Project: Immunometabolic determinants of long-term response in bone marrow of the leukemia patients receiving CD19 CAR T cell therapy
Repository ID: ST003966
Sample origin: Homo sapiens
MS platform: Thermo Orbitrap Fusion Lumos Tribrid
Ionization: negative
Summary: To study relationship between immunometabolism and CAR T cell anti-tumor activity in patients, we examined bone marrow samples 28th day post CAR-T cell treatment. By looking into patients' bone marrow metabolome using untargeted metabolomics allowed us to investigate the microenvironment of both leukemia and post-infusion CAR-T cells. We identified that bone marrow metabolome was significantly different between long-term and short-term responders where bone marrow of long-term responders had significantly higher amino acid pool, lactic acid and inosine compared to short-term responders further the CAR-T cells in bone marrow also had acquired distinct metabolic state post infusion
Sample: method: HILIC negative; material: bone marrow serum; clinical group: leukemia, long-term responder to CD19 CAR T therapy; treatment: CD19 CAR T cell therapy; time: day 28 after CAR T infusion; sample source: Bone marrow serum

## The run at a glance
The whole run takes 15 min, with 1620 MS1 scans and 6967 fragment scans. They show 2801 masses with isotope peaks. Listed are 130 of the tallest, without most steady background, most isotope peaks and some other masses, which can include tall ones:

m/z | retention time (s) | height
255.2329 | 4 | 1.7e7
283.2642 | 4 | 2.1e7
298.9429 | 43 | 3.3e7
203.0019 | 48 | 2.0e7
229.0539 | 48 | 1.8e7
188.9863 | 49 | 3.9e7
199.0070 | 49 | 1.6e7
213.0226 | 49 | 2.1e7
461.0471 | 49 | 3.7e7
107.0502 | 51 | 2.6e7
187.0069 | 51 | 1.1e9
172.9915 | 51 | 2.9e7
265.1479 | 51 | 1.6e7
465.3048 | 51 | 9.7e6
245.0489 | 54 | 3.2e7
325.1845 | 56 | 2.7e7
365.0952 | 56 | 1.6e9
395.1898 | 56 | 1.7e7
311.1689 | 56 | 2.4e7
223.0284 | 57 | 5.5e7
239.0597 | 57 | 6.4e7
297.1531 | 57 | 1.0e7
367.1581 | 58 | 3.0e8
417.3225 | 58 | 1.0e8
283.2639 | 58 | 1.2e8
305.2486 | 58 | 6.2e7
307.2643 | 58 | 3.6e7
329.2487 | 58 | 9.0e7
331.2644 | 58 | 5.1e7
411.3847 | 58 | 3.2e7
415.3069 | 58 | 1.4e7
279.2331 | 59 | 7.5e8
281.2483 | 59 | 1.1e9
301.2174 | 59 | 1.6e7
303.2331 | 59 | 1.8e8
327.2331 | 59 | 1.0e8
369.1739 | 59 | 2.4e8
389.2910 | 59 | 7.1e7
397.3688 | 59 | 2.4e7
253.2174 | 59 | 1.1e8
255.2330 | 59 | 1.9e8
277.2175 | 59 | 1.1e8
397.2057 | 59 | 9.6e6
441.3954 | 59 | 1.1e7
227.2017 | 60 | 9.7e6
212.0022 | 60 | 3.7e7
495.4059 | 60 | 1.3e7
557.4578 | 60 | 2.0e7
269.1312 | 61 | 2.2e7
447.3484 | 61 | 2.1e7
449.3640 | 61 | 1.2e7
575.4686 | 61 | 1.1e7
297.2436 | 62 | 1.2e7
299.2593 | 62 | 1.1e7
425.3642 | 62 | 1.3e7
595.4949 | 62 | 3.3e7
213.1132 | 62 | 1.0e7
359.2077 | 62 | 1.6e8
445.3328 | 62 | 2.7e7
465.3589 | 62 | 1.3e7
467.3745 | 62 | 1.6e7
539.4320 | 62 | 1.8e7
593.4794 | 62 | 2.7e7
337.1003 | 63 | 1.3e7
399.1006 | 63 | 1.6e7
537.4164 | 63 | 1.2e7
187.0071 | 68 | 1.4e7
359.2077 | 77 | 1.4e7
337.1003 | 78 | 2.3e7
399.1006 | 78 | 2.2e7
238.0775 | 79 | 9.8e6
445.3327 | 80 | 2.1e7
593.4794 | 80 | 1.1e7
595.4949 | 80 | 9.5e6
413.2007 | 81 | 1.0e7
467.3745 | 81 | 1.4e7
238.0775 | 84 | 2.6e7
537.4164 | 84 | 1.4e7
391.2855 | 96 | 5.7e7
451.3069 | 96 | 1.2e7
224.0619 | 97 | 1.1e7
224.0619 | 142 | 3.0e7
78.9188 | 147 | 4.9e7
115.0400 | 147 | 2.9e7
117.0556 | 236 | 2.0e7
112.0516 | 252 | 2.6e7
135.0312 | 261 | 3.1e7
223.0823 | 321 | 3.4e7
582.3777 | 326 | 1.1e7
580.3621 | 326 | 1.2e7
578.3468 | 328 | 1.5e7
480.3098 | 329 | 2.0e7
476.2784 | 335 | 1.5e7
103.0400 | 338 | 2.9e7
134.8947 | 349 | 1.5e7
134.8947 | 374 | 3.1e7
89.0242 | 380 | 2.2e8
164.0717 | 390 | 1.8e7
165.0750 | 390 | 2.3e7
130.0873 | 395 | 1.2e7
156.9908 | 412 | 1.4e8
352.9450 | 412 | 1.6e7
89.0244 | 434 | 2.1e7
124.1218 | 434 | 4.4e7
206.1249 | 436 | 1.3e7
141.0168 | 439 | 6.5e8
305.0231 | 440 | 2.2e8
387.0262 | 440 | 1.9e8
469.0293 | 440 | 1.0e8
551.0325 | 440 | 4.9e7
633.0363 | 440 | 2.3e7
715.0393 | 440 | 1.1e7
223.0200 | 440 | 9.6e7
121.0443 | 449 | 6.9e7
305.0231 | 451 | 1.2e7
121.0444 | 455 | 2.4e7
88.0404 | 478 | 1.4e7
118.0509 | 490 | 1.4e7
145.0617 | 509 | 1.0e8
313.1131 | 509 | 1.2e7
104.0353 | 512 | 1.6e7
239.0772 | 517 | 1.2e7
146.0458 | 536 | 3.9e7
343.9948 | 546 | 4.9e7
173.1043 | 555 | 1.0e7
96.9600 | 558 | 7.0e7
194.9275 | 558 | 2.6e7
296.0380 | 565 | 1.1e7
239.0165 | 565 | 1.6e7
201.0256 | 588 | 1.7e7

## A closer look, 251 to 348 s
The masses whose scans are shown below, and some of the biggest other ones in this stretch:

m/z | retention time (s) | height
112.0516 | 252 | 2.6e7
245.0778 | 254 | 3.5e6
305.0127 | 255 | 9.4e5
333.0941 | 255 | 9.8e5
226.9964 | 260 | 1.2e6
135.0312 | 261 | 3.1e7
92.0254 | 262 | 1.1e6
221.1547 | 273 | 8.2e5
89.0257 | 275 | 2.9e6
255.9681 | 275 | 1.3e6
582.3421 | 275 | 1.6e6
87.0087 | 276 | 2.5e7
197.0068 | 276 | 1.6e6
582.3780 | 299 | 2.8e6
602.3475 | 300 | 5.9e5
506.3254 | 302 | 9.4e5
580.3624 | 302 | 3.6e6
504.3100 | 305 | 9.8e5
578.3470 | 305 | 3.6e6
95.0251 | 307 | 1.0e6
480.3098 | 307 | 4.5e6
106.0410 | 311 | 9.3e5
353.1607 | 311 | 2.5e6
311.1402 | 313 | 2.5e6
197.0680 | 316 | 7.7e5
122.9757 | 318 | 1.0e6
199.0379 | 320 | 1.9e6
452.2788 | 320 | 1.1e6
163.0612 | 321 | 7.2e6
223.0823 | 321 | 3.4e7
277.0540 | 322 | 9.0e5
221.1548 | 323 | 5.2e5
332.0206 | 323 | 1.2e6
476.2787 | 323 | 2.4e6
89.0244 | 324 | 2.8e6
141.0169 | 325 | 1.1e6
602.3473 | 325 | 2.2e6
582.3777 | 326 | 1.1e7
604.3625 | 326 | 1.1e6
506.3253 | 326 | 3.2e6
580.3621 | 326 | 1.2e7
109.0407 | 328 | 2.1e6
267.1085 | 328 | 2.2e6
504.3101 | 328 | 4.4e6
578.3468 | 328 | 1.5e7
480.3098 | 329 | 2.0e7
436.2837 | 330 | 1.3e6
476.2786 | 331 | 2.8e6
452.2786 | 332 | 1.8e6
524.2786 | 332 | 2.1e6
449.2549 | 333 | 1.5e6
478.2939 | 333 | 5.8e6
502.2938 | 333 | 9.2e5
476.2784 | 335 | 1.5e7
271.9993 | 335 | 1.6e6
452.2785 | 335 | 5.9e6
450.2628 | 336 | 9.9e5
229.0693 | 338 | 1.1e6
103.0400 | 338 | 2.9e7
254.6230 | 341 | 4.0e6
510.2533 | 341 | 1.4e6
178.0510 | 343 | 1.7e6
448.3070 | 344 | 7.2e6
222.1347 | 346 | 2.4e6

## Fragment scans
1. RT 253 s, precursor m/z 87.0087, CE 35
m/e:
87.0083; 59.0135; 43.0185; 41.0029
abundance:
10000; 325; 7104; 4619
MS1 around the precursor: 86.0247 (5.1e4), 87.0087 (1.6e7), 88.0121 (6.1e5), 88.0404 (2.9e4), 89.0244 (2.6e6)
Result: Composition C3H3O3-; not identified further.
Annotated peaks:
- 41.0029 C2HO-
- 43.0185 C2H3O-
- 59.0135 C2H3O2-
- 87.0083 C3H3O3- (precursor)

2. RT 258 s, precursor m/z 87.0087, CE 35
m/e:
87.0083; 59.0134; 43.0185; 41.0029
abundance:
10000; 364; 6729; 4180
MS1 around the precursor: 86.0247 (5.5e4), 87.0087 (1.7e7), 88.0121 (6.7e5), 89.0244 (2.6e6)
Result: Composition C3H3O3-; not identified further. Possibly formed in the source.
Annotated peaks:
- 41.0029 C2HO-
- 43.0185 C2H3O-
- 59.0134 C2H3O2-
- 87.0083 C3H3O3- (precursor)

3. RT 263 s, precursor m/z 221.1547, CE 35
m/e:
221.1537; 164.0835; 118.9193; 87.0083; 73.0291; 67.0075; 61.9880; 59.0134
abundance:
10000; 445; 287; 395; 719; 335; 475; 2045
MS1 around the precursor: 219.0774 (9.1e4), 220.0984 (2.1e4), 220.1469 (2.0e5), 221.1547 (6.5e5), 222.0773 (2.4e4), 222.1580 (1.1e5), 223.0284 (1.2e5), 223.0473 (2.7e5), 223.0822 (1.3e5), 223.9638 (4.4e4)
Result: Composition C14H21O2-; not identified further.
Annotated peaks:
- 59.0134 C2H3O2-
- 73.0291 C3H5O2-
- 164.0835 C10H12O2-•
- 221.1537 C14H21O2- (precursor)

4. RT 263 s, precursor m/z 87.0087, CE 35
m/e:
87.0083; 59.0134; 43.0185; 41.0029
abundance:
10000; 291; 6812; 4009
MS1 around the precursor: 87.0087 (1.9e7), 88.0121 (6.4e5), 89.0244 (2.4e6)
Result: Composition C3H3O3-; not identified further.
Annotated peaks:
- 41.0029 C2HO-
- 43.0185 C2H3O-
- 59.0134 C2H3O2-
- 87.0083 C3H3O3- (precursor)

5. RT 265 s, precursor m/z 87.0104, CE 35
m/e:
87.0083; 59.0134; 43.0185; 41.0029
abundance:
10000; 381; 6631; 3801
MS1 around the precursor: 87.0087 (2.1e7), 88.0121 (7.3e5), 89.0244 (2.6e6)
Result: Composition C3H3O3-; not identified further.
Annotated peaks:
- 41.0029 C2HO-
- 43.0185 C2H3O-
- 59.0134 C2H3O2-
- 87.0083 C3H3O3- (precursor)

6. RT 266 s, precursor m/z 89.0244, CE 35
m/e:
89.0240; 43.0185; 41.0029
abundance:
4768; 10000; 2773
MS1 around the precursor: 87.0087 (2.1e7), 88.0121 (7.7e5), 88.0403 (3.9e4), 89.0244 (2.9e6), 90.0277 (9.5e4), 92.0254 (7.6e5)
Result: Composition C3H5O3-; not identified further.
Annotated peaks:
- 41.0029 C2HO-
- 43.0185 C2H3O-
- 89.0240 C3H5O3- (precursor)

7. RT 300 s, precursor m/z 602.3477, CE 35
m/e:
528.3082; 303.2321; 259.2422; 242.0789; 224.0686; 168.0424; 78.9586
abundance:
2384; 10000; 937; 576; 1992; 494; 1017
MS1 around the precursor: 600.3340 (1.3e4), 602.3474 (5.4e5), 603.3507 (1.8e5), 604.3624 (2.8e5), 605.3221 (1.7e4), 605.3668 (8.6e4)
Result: Likely the lipid LPC 20:4 (C28H50NO7P, [M+CH3COO]-).
Annotated peaks:
- 78.9586 O3P-
- 168.0424 C4H11NO4P-
- 224.0686 C7H15NO5P-
- 242.0789 C7H17NO6P-
- 259.2422 C19H31-
- 303.2321 C20H31O2-
- 528.3082 C27H47NO7P-

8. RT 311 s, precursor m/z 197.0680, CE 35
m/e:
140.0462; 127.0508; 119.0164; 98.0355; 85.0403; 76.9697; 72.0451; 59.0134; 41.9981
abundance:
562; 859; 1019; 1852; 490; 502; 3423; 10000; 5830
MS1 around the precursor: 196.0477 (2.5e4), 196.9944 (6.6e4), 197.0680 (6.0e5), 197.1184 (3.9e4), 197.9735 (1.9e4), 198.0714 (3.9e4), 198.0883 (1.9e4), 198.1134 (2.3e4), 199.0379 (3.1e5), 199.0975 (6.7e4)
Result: [M-H]- of C7H10N4O3; best candidate, uncertain: 5-Acetylamino-6-amino-3-methyluracil, CC(=O)Nc1c(N)[nH]c(=O)n(C)c1=O.
Ranked candidates for C7H10N4O3 [M-H]-:
- 66% 5-Acetylamino-6-amino-3-methyluracil, CC(=O)Nc1c(N)[nH]c(=O)n(C)c1=O
- 34% other
Annotated peaks:
- 41.9981 CNO-
- 59.0134 C2H3O2-
- 72.0451 C3H6NO-
- 85.0403 C3H5N2O-
- 98.0355 C3H4N3O-
- 127.0508 C5H7N2O2-
- 140.0462 C5H6N3O2-

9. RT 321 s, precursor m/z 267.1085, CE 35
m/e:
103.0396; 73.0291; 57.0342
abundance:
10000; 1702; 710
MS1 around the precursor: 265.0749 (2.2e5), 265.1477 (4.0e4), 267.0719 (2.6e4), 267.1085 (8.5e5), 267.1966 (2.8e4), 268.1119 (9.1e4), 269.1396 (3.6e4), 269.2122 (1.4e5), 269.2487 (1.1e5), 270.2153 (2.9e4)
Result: Composition C10H19O8-; not identified further.
Ranked candidates for C10H20O8 [M-H]-:
- 14% CCC(O)C(=O)OCC(O)C(O)C(O)C(O)CO (in silico)
- 5% CC(O)CC(=O)OCC(O)C(O)C(O)C(O)CO
- 4% CC(C)(O)C(=O)OCC(O)C(O)C(O)C(O)CO (in silico)
- 77% other
Annotated peaks:
- 57.0342 C3H5O-
- 73.0291 C3H5O2-
- 103.0396 C4H7O3-

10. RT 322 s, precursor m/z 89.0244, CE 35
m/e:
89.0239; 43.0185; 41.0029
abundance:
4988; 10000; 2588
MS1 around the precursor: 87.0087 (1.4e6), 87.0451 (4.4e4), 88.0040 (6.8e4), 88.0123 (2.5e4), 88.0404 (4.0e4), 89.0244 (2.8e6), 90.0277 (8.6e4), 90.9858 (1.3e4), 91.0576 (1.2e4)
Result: Composition C3H5O3-; not identified further. Possibly formed in the source.
Annotated peaks:
- 41.0029 C2HO-
- 43.0185 C2H3O-
- 89.0239 C3H5O3- (precursor)

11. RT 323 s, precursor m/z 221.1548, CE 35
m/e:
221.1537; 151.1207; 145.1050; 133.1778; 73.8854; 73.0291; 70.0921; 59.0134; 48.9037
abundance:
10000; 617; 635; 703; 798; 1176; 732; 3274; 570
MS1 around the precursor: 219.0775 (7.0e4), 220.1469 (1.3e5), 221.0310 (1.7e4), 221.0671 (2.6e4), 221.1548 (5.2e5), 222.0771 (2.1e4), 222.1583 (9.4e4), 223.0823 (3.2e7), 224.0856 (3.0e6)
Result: Ion C14H21O2-, likely [M-H]- of C14H22O2; structure open.
Annotated peaks:
- 59.0134 C2H3O2-
- 73.0291 C3H5O2-
- 221.1537 C14H21O2- (precursor)

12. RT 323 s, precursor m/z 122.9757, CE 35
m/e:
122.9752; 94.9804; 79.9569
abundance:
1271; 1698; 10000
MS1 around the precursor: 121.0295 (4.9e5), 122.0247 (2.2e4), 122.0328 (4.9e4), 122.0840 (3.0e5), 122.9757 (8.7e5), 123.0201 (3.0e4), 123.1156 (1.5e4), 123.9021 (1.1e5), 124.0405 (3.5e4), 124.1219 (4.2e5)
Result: Ion C2H3O4S-, likely [M-H]- of C2H4O4S; structure open.
Ranked candidates for C2H4O4S [M-H]-:
- 48% Sulfoacetaldehyde, O=CCS(=O)(=O)O
- 4% oxirane-2-sulfonic acid, O=S(=O)(O)C1CO1
- 48% other
Annotated peaks:
- 94.9804 CH3O3S-
- 122.9752 C2H3O4S- (precursor)

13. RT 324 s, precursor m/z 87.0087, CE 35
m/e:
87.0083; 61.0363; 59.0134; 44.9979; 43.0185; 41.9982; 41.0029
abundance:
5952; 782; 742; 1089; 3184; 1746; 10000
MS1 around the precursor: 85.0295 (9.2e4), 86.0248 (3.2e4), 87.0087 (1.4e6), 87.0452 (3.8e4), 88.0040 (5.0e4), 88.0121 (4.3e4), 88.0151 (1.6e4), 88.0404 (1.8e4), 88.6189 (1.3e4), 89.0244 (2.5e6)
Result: Composition C3H3O3-; not identified further.
Annotated peaks:
- 41.0029 C2HO-
- 43.0185 C2H3O-
- 44.9979 CHO2-
- 59.0134 C2H3O2-
- 87.0083 C3H3O3- (precursor)

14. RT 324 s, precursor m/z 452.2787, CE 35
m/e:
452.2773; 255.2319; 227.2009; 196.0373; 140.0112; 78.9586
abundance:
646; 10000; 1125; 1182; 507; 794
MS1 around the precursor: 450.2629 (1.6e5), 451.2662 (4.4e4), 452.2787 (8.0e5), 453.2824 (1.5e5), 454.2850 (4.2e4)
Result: Level 3: LPE 16:0 | C21H44NO7P | [M-H]-.
Annotated peaks:
- 78.9586 O3P-
- 140.0112 C2H7NO4P-
- 196.0373 C5H11NO5P-
- 227.2009 C14H27O2-
- 255.2319 C16H31O2-
- 452.2773 C21H43NO7P- (precursor)

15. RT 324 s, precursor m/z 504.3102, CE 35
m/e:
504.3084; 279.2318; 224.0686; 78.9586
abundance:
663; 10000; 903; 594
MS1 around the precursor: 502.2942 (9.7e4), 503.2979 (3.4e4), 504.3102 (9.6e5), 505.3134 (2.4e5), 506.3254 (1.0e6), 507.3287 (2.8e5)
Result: Ion C25H47NO7P-, likely [M-H]- of C25H48NO7P; structure open.
Ranked candidates for C25H48NO7P [M-H]-:
- 13% CCCCCC=CCC=CCCCCCCCC(=O)OCC(O)COP(=O)(O)OCCN(C)C (in silico)
- 13% CCCCCC=CCC=CCCCCCCCC(=O)OC(CO)COP(=O)(O)OCCN(C)C
- 74% other
Annotated peaks:
- 78.9586 O3P-
- 224.0686 C7H15NO5P-
- 279.2318 C18H31O2-
- 504.3084 C25H47NO7P- (precursor)

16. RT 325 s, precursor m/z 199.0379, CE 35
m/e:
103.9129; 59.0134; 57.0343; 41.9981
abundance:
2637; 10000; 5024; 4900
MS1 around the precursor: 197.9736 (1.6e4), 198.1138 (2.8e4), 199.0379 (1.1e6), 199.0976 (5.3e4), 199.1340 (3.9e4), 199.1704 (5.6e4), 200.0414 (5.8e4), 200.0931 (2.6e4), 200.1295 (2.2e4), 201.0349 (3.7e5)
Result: Ion C6H12ClO5-, likely [M+Cl]- of C6H12O5; structure open. Another ion of the same compound would help confirm this.
Annotated peaks:
- 57.0343 C3H5O-
- 59.0134 C2H3O2-

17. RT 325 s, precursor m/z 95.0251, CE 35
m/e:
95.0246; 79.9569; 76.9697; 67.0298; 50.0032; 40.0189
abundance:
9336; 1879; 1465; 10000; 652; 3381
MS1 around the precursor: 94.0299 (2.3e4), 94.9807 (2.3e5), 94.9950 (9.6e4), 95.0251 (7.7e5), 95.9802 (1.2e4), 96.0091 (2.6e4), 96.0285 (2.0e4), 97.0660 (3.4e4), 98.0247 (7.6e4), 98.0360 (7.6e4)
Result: Ion C4H3N2O-, likely [M-H]- of C4H4N2O; structure open.
Ranked candidates for C4H4N2O [M-H]-:
- 24% 1H-imidazole-5-carbaldehyde, O=Cc1cnc[nH]1
- 3% 2-Hydroxypyrazine, O=c1cncc[nH]1
- 73% other
Annotated peaks:
- 40.0189 C2H2N-
- 50.0032 C3N-
- 67.0298 C3H3N2-
- 95.0246 C4H3N2O- (precursor)

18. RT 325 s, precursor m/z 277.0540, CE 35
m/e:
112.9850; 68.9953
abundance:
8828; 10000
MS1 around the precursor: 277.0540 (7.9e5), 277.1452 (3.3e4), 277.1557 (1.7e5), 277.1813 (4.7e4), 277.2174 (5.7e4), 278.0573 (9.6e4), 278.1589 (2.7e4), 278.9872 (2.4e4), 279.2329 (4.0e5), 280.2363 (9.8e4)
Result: Comes out with scan 16, and the two masses fit one molecule, C6H12O5, as [M+Cl]- there and [M+CF3COO]- here. That would make the ion C8H12F3O7-.
Annotated peaks:
- 68.9953 CF3-
- 112.9850 C2F3O2-

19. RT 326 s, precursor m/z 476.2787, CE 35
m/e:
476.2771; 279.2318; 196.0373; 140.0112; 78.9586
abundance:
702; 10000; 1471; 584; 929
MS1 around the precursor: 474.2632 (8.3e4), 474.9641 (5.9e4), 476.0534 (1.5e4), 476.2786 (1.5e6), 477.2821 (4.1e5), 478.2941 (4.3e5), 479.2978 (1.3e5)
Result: LPE 18:2, C23H44NO7P, [M-H]-; lysophosphatidylethanolamine by its class-specific fragments.
Annotated peaks:
- 78.9586 O3P-
- 140.0112 C2H7NO4P-
- 196.0373 C5H11NO5P-
- 279.2318 C18H31O2-
- 476.2771 C23H43NO7P- (precursor)

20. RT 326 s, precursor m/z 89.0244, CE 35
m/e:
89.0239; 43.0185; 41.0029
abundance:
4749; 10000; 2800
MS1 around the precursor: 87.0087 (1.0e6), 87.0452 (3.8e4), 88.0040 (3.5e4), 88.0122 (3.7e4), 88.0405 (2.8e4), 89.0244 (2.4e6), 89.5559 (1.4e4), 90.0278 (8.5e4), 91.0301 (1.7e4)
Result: Composition C3H5O3-; not identified further. Possibly formed in the source.
Annotated peaks:
- 41.0029 C2HO-
- 43.0185 C2H3O-
- 89.0239 C3H5O3- (precursor)

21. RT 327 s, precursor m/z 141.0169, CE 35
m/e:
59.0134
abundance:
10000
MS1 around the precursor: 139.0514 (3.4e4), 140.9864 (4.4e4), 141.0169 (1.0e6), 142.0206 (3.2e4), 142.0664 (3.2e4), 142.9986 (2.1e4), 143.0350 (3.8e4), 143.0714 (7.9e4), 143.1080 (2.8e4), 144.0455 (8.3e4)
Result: Composition C4H6NaO4-; not identified further. Another ion of the same compound would help confirm this.
Annotated peaks:
- 59.0134 C2H3O2-

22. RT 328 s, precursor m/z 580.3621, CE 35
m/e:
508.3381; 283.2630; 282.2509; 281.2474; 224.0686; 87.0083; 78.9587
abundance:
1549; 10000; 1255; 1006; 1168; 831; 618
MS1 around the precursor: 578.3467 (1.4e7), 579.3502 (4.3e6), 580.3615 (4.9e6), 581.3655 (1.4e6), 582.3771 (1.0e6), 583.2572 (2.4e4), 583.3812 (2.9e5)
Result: Composition C28H55NO9P-; not identified further.
Annotated peaks:
- 78.9587 O3P-
- 87.0083 C3H3O3-
- 224.0686 C7H15NO5P-
- 281.2474 C18H33O2-
- 283.2630 C18H35O2-
- 508.3381 C25H51NO7P-

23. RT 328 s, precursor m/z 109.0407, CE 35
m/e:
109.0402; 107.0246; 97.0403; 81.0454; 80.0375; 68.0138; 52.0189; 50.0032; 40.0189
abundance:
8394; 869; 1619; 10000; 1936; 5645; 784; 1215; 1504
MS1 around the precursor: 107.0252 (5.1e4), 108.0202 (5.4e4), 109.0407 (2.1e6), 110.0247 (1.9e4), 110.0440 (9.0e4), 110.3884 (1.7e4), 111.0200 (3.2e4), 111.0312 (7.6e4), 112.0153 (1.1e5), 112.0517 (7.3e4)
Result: Composition C5H5N2O-; not identified further.
Annotated peaks:
- 40.0189 C2H2N-
- 50.0032 C3N-
- 52.0189 C3H2N-
- 68.0138 C3H2NO-
- 80.0375 C4H4N2-•
- 81.0454 C4H5N2-
- 109.0402 C5H5N2O- (precursor)

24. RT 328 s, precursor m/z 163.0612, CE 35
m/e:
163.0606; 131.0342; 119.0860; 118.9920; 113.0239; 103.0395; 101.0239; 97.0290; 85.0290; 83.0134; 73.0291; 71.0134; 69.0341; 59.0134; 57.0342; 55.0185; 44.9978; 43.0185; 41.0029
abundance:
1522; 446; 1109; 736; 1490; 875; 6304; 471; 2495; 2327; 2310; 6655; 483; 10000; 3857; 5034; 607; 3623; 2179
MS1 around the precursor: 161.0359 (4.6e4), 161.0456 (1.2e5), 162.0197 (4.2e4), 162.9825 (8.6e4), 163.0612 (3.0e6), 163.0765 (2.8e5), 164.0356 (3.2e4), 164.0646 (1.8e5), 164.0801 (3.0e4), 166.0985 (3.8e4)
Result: Appears at about the same time as scan 16, and together they fit one molecule, C6H12O5, as [M+Cl]- there and [M-H]- here. The ion is then C6H11O5-.
Annotated peaks:
- 41.0029 C2HO-
- 43.0185 C2H3O-
- 44.9978 CHO2-
- 55.0185 C3H3O-
- 57.0342 C3H5O-
- 59.0134 C2H3O2-
- 69.0341 C4H5O-
- 71.0134 C3H3O2-
- 73.0291 C3H5O2-
- 83.0134 C4H3O2-
- 85.0290 C4H5O2-
- 97.0290 C5H5O2-
- 101.0239 C4H5O3-
- 103.0395 C4H7O3-
- 113.0239 C5H5O3-
- 131.0342 C5H7O4-
- 163.0606 C6H11O5- (precursor)

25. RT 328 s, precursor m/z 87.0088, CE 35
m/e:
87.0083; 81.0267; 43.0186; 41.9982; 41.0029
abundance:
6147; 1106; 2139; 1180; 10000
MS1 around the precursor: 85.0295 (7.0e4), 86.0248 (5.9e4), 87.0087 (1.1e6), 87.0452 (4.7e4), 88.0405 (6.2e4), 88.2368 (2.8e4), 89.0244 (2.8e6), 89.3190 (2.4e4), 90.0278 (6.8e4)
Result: Composition C3H3O3-; not identified further.
Annotated peaks:
- 41.0029 C2HO-
- 43.0186 C2H3O-
- 87.0083 C3H3O3- (precursor)

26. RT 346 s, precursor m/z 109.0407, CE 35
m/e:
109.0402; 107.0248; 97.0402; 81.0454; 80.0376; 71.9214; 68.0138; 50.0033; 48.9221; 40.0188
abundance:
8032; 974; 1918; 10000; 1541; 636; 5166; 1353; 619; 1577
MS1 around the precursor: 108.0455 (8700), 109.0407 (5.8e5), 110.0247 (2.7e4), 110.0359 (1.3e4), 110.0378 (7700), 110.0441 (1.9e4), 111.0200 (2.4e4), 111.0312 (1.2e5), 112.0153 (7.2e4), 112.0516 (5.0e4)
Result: [M-H]- of C5H6N2O; best candidate, uncertain: Imidazole-4-acetaldehyde, O=CCc1c[nH]cn1.
Ranked candidates for C5H6N2O [M-H]-:
- 56% Imidazole-4-acetaldehyde, O=CCc1c[nH]cn1
- 7% 2-methyl-1H-imidazole-5-carbaldehyde, Cc1ncc(C=O)[nH]1
- 3% 2-(1H-imidazol-2-yl)ethenol, OC=Cc1ncc[nH]1
- 34% other
Annotated peaks:
- 40.0188 C2H2N-
- 50.0033 C3N-
- 68.0138 C3H2NO-
- 80.0376 C4H4N2-•
- 81.0454 C4H5N2-
- 109.0402 C5H5N2O- (precursor)

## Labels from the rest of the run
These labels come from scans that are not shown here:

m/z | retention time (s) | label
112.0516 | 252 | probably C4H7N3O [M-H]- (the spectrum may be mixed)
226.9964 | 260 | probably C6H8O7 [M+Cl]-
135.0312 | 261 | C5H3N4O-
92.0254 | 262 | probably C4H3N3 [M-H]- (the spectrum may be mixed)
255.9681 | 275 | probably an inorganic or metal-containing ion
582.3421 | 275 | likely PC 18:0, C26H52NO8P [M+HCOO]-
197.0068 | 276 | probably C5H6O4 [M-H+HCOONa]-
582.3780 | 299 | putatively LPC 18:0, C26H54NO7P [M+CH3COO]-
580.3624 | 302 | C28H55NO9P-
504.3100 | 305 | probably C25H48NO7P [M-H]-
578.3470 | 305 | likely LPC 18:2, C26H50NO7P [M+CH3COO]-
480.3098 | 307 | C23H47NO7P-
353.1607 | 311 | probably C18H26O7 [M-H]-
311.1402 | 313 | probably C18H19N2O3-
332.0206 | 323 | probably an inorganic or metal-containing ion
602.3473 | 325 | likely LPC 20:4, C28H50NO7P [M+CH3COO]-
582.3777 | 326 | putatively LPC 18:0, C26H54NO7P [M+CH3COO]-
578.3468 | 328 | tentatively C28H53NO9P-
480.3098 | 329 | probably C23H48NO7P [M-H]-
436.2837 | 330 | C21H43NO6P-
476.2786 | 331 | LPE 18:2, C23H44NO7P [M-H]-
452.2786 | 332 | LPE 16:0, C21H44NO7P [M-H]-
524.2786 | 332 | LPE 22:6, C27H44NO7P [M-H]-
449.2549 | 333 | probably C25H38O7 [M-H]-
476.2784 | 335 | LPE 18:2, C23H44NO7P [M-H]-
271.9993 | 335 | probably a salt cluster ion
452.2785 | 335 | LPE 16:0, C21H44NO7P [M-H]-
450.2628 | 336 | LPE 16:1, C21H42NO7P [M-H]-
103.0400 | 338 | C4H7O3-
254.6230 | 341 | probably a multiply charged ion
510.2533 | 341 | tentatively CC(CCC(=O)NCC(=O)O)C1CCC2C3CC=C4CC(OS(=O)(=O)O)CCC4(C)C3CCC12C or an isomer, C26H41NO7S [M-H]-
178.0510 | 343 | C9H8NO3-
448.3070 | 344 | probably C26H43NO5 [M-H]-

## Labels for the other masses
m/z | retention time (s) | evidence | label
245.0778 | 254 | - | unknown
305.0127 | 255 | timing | probably [M+CF3COO]- of the molecule that gives 226.9964 (C6H8O7)
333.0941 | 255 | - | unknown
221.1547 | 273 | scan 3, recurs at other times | C14H21O2- (perhaps background, or a peak's tail)
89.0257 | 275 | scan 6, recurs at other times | C3H5O3- (perhaps background, or a peak's tail)
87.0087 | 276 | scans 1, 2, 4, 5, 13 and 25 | C3H3O3-
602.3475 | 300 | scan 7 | likely LPC 20:4, C28H50NO7P [M+CH3COO]-
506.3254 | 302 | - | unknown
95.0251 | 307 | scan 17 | probably C4H4N2O [M-H]-
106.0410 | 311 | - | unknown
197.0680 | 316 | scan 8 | tentatively 5-Acetylamino-6-amino-3-methyluracil, C7H10N4O3 [M-H]-
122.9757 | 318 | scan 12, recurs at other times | probably C2H4O4S [M-H]- (perhaps background, or a peak's tail)
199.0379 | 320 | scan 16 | probably C6H12O5 [M+Cl]-
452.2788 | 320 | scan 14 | LPE 16:0, C21H44NO7P [M-H]-
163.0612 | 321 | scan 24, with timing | probably [M-H]- of the molecule that gives 199.0379 (C6H12O5)
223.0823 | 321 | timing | probably [M+CH3COO]- of the molecule that gives 199.0379 (C6H12O5)
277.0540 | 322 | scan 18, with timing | probably [M+CF3COO]- of the molecule that gives 199.0379 (C6H12O5)
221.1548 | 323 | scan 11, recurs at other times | probably C14H22O2 [M-H]- (perhaps background, or a peak's tail)
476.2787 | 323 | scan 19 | LPE 18:2, C23H44NO7P [M-H]-
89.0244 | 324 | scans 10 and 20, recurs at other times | C3H5O3- (perhaps background, or a peak's tail)
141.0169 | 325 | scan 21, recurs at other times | probably C4H6NaO4- (perhaps background, or a peak's tail)
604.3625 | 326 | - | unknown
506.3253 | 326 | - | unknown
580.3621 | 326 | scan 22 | C28H55NO9P-
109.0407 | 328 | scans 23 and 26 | tentatively Imidazole-4-acetaldehyde, C5H6N2O [M-H]-
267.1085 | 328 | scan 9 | C10H19O8-
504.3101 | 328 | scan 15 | probably C25H48NO7P [M-H]-
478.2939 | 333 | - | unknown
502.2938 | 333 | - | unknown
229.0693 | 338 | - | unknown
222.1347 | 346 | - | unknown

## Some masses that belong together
- At 260 s, 2 masses probably come from one molecule, C6H8O7: 226.9964 [M+Cl]- and 305.0127 [M+CF3COO]-.
- At 320 s, 4 masses probably come from one molecule, C6H12O5: 199.0379 [M+Cl]-, 163.0612 [M-H]-, 223.0823 [M+CH3COO]- and 277.0540 [M+CF3COO]-.